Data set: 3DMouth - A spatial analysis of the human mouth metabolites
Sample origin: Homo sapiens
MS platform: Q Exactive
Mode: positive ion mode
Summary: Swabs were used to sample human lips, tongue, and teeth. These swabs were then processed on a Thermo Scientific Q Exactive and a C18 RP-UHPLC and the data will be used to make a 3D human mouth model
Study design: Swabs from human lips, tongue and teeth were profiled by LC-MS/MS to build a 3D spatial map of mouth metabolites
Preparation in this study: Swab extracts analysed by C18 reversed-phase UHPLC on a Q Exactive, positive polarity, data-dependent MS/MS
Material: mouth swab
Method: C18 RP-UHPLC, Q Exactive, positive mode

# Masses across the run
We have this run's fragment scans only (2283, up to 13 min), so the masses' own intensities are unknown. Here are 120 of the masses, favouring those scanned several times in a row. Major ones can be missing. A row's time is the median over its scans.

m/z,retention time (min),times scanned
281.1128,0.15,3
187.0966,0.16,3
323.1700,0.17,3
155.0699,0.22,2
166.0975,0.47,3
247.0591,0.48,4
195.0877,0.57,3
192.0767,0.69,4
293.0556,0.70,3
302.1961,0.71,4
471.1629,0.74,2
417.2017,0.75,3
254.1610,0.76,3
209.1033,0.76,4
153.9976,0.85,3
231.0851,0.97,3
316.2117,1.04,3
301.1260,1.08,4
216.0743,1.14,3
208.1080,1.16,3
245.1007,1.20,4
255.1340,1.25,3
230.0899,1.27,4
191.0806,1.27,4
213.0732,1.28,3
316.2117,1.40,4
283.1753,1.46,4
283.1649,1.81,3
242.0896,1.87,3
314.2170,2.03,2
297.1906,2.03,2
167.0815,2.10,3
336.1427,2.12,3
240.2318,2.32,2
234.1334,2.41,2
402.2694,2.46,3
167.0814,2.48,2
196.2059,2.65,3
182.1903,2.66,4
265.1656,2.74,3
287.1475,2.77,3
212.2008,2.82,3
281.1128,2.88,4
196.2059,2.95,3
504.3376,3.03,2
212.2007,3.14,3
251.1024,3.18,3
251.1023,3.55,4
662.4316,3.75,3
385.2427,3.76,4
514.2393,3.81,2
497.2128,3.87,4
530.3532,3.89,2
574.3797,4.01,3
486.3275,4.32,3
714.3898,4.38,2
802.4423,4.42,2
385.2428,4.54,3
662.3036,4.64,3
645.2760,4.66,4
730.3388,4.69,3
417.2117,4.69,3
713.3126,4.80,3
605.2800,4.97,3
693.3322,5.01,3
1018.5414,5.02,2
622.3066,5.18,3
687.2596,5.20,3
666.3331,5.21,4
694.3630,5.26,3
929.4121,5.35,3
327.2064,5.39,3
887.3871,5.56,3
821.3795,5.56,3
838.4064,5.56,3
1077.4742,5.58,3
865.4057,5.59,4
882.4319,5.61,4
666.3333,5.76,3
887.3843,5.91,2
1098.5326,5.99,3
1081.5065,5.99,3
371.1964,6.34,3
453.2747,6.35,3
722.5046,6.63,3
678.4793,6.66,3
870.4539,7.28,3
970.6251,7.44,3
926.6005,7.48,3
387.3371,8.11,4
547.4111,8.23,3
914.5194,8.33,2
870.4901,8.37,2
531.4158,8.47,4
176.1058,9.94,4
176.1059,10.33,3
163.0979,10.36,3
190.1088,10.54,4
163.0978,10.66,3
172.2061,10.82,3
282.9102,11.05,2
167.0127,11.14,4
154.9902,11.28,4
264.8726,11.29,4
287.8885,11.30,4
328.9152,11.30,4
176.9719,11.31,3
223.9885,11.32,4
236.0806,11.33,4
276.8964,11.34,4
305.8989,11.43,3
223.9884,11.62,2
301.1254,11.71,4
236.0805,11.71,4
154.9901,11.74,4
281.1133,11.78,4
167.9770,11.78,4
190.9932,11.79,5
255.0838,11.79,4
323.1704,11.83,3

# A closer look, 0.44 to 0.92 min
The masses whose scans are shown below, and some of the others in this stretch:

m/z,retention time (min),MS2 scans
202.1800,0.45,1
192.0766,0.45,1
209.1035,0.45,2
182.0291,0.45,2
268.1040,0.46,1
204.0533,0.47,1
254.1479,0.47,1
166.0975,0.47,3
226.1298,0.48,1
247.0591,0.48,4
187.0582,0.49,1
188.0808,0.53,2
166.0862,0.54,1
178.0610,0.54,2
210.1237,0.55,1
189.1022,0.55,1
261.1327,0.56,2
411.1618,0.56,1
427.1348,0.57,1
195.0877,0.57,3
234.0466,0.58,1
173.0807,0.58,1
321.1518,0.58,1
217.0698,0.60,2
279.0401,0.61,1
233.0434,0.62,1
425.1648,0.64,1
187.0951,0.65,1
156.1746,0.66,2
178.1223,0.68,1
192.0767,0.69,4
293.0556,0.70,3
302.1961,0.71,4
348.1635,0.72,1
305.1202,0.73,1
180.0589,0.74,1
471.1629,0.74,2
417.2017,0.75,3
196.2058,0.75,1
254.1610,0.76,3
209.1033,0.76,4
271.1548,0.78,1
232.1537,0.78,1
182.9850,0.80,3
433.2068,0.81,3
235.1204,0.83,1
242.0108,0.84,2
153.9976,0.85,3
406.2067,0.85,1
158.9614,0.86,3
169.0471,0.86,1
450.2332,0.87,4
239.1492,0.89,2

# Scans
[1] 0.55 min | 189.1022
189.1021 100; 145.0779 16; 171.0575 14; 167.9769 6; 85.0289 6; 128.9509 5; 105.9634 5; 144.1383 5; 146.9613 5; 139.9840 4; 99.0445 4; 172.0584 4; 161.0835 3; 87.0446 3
Ion formula probably C11H13N2O+. The call may need more than this one scan.

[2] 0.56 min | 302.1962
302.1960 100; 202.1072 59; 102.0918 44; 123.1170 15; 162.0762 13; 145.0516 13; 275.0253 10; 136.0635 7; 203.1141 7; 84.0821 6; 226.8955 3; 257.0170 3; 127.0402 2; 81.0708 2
Tentatively CC1(C)CC(O)CC(C)(C)N1CCOC(=O)CCC(=O)O (C15H27NO5, [M+H]+). Estimated probability 0.52.
Peak formulas, by exact mass: 302.1960: precursor | 202.1072: C9H16NO4+ | 162.0762: C6H12NO4+ | 145.0516: C9H7NO+• | 123.1170: C9H15+ | 102.0918: C5H12NO+ | 84.0821: C5H10N+
Chance of each structure for C15H27NO5 [M+H]+: CC1(C)CC(O)CC(C)(C)N1CCOC(=O)CCC(=O)O, p=52% | something else, p=48%

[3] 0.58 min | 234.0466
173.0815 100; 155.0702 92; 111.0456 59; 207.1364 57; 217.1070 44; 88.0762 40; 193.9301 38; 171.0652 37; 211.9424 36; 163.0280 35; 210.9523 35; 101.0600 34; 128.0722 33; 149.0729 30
No formula scored well. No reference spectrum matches.

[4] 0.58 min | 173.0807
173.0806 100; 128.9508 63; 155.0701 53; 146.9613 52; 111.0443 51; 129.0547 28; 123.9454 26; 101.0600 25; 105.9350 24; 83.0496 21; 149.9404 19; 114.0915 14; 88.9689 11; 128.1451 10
Composition C8H13O4+; not identified further. May be an in-source fragment.

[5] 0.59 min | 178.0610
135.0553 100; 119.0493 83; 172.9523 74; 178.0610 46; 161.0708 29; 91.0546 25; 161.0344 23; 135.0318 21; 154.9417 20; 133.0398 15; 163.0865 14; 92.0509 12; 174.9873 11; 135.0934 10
Composition C8H8N3O2+; not identified further.

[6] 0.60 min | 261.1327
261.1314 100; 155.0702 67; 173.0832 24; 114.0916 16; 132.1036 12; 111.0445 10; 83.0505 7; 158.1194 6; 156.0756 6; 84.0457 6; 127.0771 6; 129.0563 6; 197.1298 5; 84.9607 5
Small ions: 84.0457 C4H6NO+, 83.0505 C5H7O+. No formula scored well. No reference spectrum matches.

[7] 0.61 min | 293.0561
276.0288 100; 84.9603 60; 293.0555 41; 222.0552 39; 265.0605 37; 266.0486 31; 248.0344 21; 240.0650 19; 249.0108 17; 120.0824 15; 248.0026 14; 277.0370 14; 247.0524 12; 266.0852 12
Reads as iron adduct ion (FeC10H18N2O3Na+). Estimated probability 0.80.

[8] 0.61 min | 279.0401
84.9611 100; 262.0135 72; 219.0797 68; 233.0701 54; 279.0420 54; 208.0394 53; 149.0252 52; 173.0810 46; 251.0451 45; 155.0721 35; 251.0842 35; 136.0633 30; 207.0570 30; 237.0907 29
Reads as calcium adduct ion (CaC9H14NO5Na+). Estimated probability 0.54.

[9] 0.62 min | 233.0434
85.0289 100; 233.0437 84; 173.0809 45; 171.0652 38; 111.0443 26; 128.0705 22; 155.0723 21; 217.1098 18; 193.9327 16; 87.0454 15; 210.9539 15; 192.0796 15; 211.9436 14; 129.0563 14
Ion formula probably C12H9O5+. The call may need more than this one scan.

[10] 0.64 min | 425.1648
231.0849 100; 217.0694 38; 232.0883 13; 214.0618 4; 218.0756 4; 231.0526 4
Formula candidates: C22H25N4O3S+, score 0.29. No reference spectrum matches.

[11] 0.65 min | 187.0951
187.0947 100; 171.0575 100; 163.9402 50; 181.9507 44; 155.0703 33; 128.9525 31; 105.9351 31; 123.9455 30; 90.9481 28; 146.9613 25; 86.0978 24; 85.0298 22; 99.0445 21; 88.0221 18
Reads as inorganic or metal-containing ion. This scan alone may not settle the call. Estimated probability 0.78.

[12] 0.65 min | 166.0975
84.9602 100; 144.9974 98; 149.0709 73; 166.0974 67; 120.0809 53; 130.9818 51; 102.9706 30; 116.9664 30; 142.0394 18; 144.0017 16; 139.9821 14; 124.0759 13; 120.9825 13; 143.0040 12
Ion C8H12N3O+, likely [M+H]+ of C8H11N3O; structure open. Some main peaks are unassigned, so the spectrum may be mixed.

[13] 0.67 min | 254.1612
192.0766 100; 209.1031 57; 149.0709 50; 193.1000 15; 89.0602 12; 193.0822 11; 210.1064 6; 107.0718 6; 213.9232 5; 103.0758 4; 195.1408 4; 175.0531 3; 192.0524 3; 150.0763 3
Ion formula probably C10H24NO6+. The call may need more than this one scan. Some main peaks are unassigned, so the spectrum may be mixed.

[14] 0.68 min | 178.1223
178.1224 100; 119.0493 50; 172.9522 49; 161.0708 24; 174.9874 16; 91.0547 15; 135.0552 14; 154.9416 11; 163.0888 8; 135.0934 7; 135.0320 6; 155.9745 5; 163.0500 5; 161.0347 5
Composition C11H16NO+; not identified further. This scan alone may not settle the call.

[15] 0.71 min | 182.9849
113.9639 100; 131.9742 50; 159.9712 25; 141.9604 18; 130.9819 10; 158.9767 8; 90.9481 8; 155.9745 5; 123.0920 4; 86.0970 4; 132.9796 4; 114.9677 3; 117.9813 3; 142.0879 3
Reads as inorganic or metal-containing ion. Estimated probability 0.80.

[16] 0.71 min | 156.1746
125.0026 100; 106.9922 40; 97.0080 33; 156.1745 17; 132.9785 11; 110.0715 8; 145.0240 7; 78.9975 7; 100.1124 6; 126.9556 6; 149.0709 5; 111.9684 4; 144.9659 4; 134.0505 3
Composition C10H22N+; not identified further. Some main peaks are unassigned, so the spectrum may be mixed.

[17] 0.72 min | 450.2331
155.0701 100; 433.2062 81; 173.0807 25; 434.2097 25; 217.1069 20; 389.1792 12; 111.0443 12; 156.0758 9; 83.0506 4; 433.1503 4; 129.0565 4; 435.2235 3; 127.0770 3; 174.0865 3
Likely 1,4,7,14,17,20-hexaoxacyclohexacosane-8,13,21,26-tetrone, O=C1CCCCC(=O)OCCOCCOC(=O)CCCCC(=O)OCCOCCO1 (C20H32O10, [M+NH4]+). Estimated probability 0.74. Likely class: Carboxylic acids and derivatives.
Peak formulas, by exact mass: 433.2062: C20H33O10+ loss of NH3 | 389.1792: C18H29O9+ loss of C2H7NO | 217.1069: C10H17O5+ | 173.0807: C8H13O4+ | 111.0443: C6H7O2+
Chance of each structure for C20H32O10 [M+NH4]+: 1,4,7,14,17,20-hexaoxacyclohexacosane-8,13,21,26-tetrone, O=C1CCCCC(=O)OCCOCCOC(=O)CCCCC(=O)OCCOCCO1, p=74% | something else, p=26%

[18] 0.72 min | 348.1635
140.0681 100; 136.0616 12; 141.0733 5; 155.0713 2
Formula candidates: C13H27NNaO8+, score 0.12. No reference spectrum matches.

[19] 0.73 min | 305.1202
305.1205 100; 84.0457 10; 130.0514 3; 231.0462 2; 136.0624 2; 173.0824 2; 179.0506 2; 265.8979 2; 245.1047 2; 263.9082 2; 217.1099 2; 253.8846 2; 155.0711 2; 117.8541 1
Small ions: 84.0457 C4H6NO+. Commonly read as 84.0457 (glutamate or glutamine fragment), though other structures fit. No formula scored well. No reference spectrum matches.

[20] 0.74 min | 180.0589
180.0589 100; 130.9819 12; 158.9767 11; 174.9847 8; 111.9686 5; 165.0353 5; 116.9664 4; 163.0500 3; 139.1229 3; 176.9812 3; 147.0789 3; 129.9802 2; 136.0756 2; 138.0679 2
No formula scored well. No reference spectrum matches.

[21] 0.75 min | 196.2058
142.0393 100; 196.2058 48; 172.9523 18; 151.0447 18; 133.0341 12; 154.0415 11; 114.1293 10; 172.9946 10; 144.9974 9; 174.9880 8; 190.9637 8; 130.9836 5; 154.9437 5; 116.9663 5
Ion formula probably C13H26N+. This scan alone may not settle the call. Some main peaks are unassigned, so the spectrum may be mixed.

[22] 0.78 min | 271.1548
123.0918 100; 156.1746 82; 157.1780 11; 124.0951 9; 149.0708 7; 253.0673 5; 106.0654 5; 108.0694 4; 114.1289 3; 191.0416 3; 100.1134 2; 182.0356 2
Ion formula probably C15H19N4O+. Estimated probability 0.70.
Peak formulas, by exact mass: 149.0708: C8H9N2O+ | 123.0918: C7H11N2+ | 106.0654: C7H8N+
Chance of each structure for C15H18N4O [M+H]+: 1,3-bis(5-amino-2-methylphenyl)urea, Cc1ccc(N)cc1NC(=O)Nc1cc(N)ccc1C, p=45% | 1,3-bis(3-amino-4-methylphenyl)urea, Cc1ccc(NC(=O)Nc2ccc(C)c(N)c2)cc1N, p=5% | 1,3-bis(3-amino-2-methylphenyl)urea, Cc1c(N)cccc1NC(=O)Nc1cccc(N)c1C, p=3% | something else, p=47%

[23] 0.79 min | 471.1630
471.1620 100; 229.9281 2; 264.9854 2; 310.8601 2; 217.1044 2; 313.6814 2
Ion formula probably C20H32KO10+. Another ion of the same compound would help confirm this.

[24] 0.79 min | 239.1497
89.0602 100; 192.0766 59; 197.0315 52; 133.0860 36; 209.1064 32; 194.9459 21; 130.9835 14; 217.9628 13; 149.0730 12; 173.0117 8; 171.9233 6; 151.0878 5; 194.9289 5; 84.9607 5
Ion C10H23O6+, likely [M+H]+ of C10H22O6; structure open. Some main peaks are unassigned, so the spectrum may be mixed.

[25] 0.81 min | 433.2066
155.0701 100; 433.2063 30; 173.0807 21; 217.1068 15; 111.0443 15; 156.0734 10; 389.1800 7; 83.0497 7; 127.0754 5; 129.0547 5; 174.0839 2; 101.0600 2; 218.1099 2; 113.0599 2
Tentatively 1,4,7,14,17,20-hexaoxacyclohexacosane-8,13,21,26-tetrone, O=C1CCCCC(=O)OCCOCCOC(=O)CCCCC(=O)OCCOCCO1 (C20H32O10, [M+H]+). Estimated probability 0.67. Likely class: Carboxylic acids and derivatives.
Peak formulas, by exact mass: 433.2063: precursor | 389.1800: C18H29O9+ loss of C2H4O | 217.1068: C10H17O5+ | 173.0807: C8H13O4+ | 129.0547: C6H9O3+ | 127.0754: C7H11O2+ | 111.0443: C6H7O2+ | 83.0497: C5H7O+
Chance of each structure for C20H32O10 [M+H]+: 1,4,7,14,17,20-hexaoxacyclohexacosane-8,13,21,26-tetrone, O=C1CCCCC(=O)OCCOCCOC(=O)CCCCC(=O)OCCOCCO1, p=67% | something else, p=33%

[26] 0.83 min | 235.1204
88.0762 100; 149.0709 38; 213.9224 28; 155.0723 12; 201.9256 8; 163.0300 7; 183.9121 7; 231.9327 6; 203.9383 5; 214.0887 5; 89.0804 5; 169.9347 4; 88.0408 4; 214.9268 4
Small ions: 88.0762 C4H10NO+. Formula candidates: C11H15N4O2+, score 0.10. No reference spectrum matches.

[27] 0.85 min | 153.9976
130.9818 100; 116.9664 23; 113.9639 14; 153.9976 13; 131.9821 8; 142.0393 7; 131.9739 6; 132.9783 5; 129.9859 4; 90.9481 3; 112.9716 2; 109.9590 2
Reads as inorganic or metal-containing ion. Estimated probability 0.80.

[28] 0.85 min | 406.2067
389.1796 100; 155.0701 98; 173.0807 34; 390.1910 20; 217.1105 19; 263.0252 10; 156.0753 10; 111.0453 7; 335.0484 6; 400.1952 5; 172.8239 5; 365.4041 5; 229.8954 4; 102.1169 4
[M+NH4]+ of C18H28O9; a weak lead is 1,4,7,14,17-pentaoxacyclotricosane-8,13,18,23-tetrone, O=C1CCCCC(=O)OCCOC(=O)CCCCC(=O)OCCOCCO1 or something close to it. Estimated probability 0.52. Likely class: Carboxylic acids and derivatives.
Peak formulas, by exact mass: 390.1910: C18H30O9+• | 389.1796: C18H29O9+ loss of NH3 | 217.1105: C13H15NO2+• | 173.0807: C8H13O4+ | 111.0453: C6H7O2+
Chance of each structure for C18H28O9 [M+NH4]+: 1,4,7,14,17-pentaoxacyclotricosane-8,13,18,23-tetrone, O=C1CCCCC(=O)OCCOC(=O)CCCCC(=O)OCCOCCO1, p=38% | something else, p=62%

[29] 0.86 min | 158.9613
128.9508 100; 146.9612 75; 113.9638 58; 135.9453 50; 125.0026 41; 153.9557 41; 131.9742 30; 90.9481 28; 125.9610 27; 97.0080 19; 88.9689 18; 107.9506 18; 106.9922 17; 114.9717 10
Reads as salt cluster ion. Estimated probability 0.80.

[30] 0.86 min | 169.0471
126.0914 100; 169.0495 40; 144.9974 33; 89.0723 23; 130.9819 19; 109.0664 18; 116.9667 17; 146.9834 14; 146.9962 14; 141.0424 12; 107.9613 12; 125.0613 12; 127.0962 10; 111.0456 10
Ion formula probably C6H10NaO4+. This scan alone may not settle the call. Some main peaks are unassigned, so the spectrum may be mixed.

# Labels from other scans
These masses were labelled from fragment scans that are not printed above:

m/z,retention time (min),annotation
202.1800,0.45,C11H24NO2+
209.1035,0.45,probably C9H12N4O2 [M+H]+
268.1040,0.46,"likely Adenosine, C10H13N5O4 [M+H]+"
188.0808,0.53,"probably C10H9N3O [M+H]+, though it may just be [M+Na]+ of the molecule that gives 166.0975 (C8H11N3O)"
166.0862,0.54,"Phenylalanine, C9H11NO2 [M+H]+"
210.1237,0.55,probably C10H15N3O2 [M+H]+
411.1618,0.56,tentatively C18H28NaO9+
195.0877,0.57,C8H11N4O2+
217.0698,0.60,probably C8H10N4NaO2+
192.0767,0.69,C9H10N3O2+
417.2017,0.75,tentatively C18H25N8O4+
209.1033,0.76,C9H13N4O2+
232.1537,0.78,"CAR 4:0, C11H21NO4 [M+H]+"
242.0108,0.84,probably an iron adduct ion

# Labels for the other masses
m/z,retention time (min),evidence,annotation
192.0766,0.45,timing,probably [M+H-NH3]+ of the molecule that gives 209.1035 (C9H12N4O2)
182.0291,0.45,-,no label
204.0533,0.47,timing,probably [M+K]+ of the molecule that gives 166.0975 (C8H11N3O)
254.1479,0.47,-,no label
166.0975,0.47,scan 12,probably C8H11N3O [M+H]+ (the spectrum may be mixed)
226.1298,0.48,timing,probably [M+NH4]+ of the molecule that gives 209.1035 (C9H12N4O2)
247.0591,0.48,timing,probably [M+K]+ of the molecule that gives 209.1035 (C9H12N4O2)
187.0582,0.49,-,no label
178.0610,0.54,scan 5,probably C8H8N3O2+
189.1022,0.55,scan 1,tentatively C11H13N2O+
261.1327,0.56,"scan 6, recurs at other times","no label (perhaps background, or a peak's tail)"
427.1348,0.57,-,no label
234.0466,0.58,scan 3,no label
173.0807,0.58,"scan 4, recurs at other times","probably C8H13O4+ (perhaps background, or a peak's tail)"
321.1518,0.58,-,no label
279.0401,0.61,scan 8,probably a calcium adduct ion
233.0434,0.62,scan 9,tentatively C12H9O5+
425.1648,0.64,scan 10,no label
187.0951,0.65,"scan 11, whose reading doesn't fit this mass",no label
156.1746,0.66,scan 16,probably C10H22N+ (the spectrum may be mixed)
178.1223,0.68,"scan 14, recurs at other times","probably C11H16NO+ (perhaps background, or a peak's tail)"
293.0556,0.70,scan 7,probably an iron adduct ion
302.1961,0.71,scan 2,"tentatively CC1(C)CC(O)CC(C)(C)N1CCOC(=O)CCC(=O)O, C15H27NO5 [M+H]+, usually a lab contaminant"
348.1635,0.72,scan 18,no label
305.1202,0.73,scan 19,no label
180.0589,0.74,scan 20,no label
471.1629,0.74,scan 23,tentatively C20H32KO10+
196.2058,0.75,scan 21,tentatively C13H26N+ (the spectrum may be mixed)
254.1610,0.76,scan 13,tentatively C10H24NO6+ (the spectrum may be mixed)
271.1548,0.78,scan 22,tentatively C15H19N4O+
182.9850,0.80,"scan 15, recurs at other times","probably an inorganic or metal-containing ion (perhaps background, or a peak's tail)"
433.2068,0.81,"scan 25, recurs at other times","tentatively 1,4,7,14,17,20-hexaoxacyclohexacosane-8,13,21,26-tetrone, C20H32O10 [M+H]+, usually a lab contaminant (perhaps background, or a peak's tail)"
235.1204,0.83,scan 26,no label
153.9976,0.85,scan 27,probably an inorganic or metal-containing ion
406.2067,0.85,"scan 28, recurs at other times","tentatively 1,4,7,14,17-pentaoxacyclotricosane-8,13,18,23-tetrone or an isomer, C18H28O9 [M+NH4]+, usually a lab contaminant (perhaps background, or a peak's tail)"
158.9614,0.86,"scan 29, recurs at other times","probably a salt cluster ion (perhaps background, or a peak's tail)"
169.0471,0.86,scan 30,tentatively C6H10NaO4+ (the spectrum may be mixed)
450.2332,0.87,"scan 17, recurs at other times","likely 1,4,7,14,17,20-hexaoxacyclohexacosane-8,13,21,26-tetrone, C20H32O10 [M+NH4]+, usually a lab contaminant (perhaps background, or a peak's tail)"
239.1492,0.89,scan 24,probably C10H22O6 [M+H]+ (the spectrum may be mixed)

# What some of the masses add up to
- At 0.45 min, 4 masses probably come from one molecule, C9H12N4O2: 209.1035 [M+H]+, 226.1298 [M+NH4]+, 247.0591 [M+K]+ and 192.0766 [M+H-NH3]+.
- At 0.47 min, 2 masses probably come from one molecule, C8H11N3O: 166.0975 [M+H]+ and 204.0533 [M+K]+.